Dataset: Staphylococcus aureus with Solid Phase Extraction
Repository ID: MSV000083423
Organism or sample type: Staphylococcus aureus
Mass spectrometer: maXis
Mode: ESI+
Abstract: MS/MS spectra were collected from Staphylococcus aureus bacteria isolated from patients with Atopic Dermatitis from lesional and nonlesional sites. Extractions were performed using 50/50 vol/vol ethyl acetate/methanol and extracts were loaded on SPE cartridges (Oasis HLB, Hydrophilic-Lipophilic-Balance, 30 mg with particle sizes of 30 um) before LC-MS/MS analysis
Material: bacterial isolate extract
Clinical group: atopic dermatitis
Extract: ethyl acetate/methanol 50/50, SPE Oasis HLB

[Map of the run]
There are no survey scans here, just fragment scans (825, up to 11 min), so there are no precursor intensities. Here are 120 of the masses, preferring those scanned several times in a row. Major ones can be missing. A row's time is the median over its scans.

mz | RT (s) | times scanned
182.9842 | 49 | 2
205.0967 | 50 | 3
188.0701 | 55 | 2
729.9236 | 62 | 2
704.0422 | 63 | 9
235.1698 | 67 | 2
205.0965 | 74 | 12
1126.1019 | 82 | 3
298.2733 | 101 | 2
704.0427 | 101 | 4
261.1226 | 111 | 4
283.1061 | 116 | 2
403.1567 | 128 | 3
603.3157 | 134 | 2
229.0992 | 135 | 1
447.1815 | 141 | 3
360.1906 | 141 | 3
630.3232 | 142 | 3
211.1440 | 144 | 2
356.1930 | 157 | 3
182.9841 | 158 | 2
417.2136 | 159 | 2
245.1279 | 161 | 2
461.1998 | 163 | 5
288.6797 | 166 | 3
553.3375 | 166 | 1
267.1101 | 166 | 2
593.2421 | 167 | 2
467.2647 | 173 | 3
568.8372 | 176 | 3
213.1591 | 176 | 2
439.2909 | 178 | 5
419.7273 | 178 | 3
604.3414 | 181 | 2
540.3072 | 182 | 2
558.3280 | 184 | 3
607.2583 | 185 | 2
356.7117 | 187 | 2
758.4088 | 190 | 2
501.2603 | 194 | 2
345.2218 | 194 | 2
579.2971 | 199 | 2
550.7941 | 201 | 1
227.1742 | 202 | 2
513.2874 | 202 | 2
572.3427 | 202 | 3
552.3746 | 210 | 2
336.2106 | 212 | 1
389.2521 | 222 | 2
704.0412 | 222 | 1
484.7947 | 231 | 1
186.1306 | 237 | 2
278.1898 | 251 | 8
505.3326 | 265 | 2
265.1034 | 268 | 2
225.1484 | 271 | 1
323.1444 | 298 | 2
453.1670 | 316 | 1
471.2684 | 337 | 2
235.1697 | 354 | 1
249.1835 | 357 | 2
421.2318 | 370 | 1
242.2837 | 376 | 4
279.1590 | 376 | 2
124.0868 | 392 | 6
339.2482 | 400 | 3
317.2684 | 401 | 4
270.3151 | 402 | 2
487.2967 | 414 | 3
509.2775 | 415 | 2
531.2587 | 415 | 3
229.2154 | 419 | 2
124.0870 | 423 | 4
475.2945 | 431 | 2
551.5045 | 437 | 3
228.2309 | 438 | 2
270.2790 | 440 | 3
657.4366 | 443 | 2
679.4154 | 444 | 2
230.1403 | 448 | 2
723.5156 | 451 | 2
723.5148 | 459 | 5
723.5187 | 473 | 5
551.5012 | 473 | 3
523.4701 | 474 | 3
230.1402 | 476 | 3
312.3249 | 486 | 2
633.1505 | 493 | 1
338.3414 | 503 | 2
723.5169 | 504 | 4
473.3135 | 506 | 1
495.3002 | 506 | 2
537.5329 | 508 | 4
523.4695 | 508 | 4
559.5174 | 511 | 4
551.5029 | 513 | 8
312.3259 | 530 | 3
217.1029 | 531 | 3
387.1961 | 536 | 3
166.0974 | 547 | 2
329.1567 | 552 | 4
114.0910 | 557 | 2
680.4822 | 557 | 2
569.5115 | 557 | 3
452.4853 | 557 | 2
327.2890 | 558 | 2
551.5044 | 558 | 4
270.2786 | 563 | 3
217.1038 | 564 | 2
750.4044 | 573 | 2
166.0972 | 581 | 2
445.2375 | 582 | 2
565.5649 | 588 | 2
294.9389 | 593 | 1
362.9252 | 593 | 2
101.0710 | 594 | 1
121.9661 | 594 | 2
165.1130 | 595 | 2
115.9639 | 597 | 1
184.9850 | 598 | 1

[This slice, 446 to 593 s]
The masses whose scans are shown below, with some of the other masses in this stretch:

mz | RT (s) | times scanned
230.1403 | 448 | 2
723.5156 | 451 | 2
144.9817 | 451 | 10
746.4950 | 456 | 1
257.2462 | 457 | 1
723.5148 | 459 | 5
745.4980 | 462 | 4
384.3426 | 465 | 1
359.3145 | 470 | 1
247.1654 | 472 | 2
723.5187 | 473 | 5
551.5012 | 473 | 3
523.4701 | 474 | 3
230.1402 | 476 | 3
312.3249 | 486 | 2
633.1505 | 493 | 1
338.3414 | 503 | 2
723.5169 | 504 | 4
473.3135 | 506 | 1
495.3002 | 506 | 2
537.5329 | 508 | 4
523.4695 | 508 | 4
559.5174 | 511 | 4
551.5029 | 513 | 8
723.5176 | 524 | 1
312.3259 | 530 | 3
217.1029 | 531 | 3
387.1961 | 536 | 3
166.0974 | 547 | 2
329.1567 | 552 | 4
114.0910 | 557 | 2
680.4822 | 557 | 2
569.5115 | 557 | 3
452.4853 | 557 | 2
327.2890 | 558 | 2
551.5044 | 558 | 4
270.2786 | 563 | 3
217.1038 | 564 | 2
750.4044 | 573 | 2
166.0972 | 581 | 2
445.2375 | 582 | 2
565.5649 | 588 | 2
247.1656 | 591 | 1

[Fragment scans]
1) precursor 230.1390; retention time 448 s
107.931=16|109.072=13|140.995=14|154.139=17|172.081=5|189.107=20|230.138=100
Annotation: Tentative composition C12H16N5+. Another ion of the same compound would help confirm this.

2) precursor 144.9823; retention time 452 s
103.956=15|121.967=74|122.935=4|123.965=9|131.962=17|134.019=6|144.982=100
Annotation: The ion is C5H2N2NaS+. This scan alone may not settle the call. Some main peaks are unassigned, so the spectrum may be mixed.

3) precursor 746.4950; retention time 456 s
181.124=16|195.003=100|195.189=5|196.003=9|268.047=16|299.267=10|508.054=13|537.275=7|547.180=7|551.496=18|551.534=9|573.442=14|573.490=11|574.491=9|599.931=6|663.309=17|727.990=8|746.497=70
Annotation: Tentative composition C38H75NaO10P+. The selected precursor is its M+1 isotope peak. Estimated probability 0.75.

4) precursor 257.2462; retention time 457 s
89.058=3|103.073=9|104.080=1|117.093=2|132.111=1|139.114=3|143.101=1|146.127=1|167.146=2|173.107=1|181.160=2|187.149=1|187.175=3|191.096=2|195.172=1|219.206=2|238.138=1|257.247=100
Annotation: Ion C16H33O2+, likely [M+H]+ of C16H32O2; structure open.

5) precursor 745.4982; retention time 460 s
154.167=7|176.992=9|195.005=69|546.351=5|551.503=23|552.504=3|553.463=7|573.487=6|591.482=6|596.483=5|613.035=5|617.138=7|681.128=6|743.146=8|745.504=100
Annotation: Ion C38H75NaO10P+, likely [M+Na]+ of C38H75O10P; structure open. Estimated probability 0.92. Likely class: Glycerophospholipids.
Annotated peaks:
- 176.992 C3H7NaO5P+
- 745.504 C38H75NaO10P+ (precursor)

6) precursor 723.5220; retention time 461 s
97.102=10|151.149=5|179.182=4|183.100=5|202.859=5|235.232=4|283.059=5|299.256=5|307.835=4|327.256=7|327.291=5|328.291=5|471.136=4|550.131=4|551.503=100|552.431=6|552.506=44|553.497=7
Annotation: Tentative composition C38H76O10P+.
Annotated peaks:
- 97.102 C7H13+
- 183.100 C10H15O3+
- 299.256 C18H35O3+
- 327.291 C20H39O3+
- 551.503 C35H67O4+

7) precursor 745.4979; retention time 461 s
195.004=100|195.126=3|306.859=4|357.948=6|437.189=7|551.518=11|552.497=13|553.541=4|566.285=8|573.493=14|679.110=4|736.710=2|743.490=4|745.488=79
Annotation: Tentative composition C38H75NaO10P+.
Annotated peaks:
- 573.493 C34H70O4P+
- 745.488 C38H75NaO10P+ (precursor)

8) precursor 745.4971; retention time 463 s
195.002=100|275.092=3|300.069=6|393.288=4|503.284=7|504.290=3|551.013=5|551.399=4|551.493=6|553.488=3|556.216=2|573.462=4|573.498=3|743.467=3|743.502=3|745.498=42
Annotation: Tentative composition C38H75NaO10P+.
Annotated peaks:
- 195.002 C3H9NaO6P+
- 745.498 C38H75NaO10P+ (precursor)

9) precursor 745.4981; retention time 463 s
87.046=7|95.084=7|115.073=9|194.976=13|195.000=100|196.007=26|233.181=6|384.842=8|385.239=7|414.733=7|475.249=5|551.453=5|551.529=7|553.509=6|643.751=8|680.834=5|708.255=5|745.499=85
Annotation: Tentative composition C38H75NaO10P+.

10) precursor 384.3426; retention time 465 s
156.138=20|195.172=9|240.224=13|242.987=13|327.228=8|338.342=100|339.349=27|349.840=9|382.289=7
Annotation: Ion C23H46NO3+, likely [M+H]+ of C23H45NO3; structure open. This scan alone may not settle the call. Estimated probability 0.77.
Annotated peaks:
- 156.138 C9H18NO+
- 195.172 C13H23O+
- 338.342 C22H44NO+ loss of CH2O2

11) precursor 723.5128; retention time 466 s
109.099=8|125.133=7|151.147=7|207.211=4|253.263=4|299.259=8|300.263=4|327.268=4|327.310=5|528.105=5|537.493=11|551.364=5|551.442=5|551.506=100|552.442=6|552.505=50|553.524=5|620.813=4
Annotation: Ion C38H76O10P+, likely [M+H]+ of C38H75O10P; structure open. Estimated probability 0.92. Likely class: Glycerophospholipids.
Annotated peaks:
- 125.133 C9H17+
- 151.147 C11H19+
- 299.259 C18H35O3+
- 551.364 C28H56O8P+
- 551.442 C30H64O6P+
- 551.506 C35H67O4+

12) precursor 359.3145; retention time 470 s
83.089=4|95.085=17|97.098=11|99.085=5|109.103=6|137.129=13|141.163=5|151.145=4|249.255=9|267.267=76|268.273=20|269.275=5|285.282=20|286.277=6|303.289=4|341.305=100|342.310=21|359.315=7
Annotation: Likely the lipid MG 18:0 (C21H42O4, [M+H]+). Estimated probability 0.74.
Annotated peaks:
- 95.085 C7H11+
- 141.163 C10H21+
- 249.255 C18H33+
- 267.267 C18H35O+ loss of C3H8O3
- 303.289 C18H39O3+ loss of C3H4O
- 341.305 C21H41O3+ loss of H2O
- 359.315 C21H43O4+ (precursor)

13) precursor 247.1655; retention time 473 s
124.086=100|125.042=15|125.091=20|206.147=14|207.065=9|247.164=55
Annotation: The ion is C12H19N6+. This scan alone may not settle the call. Estimated probability 0.97.
Annotated peaks:
- 124.086 C6H10N3+
- 247.164 C12H19N6+ (precursor)

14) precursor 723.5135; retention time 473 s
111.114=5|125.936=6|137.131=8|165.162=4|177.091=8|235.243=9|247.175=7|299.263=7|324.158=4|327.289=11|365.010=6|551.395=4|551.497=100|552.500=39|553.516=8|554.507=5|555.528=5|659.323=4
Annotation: Ion C38H76O10P+, likely [M+H]+ of C38H75O10P; structure open. Estimated probability 0.90.
Annotated peaks:
- 137.131 C10H17+
- 165.162 C12H21+
- 177.091 C11H13O2+
- 235.243 C17H31+
- 327.289 C20H39O3+
- 553.516 C35H69O4+

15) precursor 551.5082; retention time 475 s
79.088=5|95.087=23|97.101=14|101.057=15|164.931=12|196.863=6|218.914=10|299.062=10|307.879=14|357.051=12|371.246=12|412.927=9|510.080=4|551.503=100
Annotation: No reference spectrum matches. Formula: undetermined. Fragments with one fitting formula: 97.101 C7H13+, 95.087 C7H11+.

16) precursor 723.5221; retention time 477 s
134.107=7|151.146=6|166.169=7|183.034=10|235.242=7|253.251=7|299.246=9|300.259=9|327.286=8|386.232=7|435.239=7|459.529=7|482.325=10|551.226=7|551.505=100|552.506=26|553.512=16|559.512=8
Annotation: Ion C38H76O10P+, likely [M+H]+ of C38H75O10P; structure open. Estimated probability 0.83. Likely class: Glycerophospholipids. This scan alone may not settle the call.
Annotated peaks:
- 151.146 C11H19+
- 235.242 C17H31+
- 253.251 C17H33O+
- 327.286 C20H39O3+
- 551.505 C35H67O4+
- 559.512 C37H67O3+

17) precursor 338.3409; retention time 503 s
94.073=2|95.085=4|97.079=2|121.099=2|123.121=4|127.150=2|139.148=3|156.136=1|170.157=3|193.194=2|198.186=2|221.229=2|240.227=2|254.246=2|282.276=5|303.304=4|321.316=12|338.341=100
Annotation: The ion is C22H44NO+. Estimated probability 0.96.
Annotated peaks:
- 95.085 C7H11+
- 121.099 C9H13+
- 139.148 C10H19+
- 156.136 C9H18NO+
- 193.194 C14H25+
- 198.186 C12H24NO+
- 254.246 C16H32NO+ loss of C6H12
- 282.276 C18H36NO+ loss of C4H8
- 303.304 C22H39+ loss of H2O + NH3
- 321.316 C22H41O+ loss of NH3
- 338.341 C22H44NO+ (precursor)

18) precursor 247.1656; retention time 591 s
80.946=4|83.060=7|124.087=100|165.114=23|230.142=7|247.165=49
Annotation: The ion is C12H19N6+. Estimated probability 0.98.
Annotated peaks:
- 83.060 C4H7N2+
- 124.087 C6H10N3+
- 165.114 C8H13N4+ loss of C4H6N2
- 230.142 C12H16N5+ loss of NH3
- 247.165 C12H19N6+ (precursor)

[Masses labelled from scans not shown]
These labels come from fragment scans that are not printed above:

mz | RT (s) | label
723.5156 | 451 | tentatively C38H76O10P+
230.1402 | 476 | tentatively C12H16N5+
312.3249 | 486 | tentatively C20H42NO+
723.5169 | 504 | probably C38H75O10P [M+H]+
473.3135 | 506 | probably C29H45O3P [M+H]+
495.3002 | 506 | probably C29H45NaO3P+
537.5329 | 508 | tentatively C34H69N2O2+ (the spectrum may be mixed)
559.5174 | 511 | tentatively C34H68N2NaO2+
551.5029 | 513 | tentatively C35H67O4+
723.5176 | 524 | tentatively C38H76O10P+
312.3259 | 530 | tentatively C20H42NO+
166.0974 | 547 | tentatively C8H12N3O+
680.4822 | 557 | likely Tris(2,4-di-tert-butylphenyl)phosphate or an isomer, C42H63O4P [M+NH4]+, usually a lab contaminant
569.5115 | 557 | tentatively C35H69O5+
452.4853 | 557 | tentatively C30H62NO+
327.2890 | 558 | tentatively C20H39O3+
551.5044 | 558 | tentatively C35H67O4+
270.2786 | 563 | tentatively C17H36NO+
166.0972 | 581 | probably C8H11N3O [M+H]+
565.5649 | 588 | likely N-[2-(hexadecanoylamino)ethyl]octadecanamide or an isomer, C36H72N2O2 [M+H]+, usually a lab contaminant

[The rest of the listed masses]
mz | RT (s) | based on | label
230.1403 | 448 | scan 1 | tentatively C12H16N5+
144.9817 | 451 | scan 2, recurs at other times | probably C5H2N2NaS+ (the spectrum may be mixed) (perhaps background, or a peak's tail)
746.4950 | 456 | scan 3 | perhaps an isotope peak of C38H75NaO10P+
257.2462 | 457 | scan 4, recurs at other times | probably C16H32O2 [M+H]+ (perhaps background, or a peak's tail)
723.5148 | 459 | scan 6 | tentatively C38H76O10P+
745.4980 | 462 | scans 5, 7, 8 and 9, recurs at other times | probably C38H75O10P [M+Na]+ (perhaps background, or a peak's tail)
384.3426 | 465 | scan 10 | probably C23H45NO3 [M+H]+
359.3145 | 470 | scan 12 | likely MG 18:0, C21H42O4 [M+H]+
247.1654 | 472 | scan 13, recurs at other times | probably C12H19N6+ (perhaps background, or a peak's tail)
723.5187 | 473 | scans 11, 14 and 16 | probably C38H75O10P [M+H]+
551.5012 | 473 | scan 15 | not assigned
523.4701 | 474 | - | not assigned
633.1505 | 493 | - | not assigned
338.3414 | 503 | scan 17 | C22H44NO+
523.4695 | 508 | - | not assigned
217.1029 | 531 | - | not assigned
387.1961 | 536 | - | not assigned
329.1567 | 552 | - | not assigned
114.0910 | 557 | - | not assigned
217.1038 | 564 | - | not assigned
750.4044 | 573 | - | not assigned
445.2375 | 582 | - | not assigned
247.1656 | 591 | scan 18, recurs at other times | C12H19N6+ (perhaps background, or a peak's tail)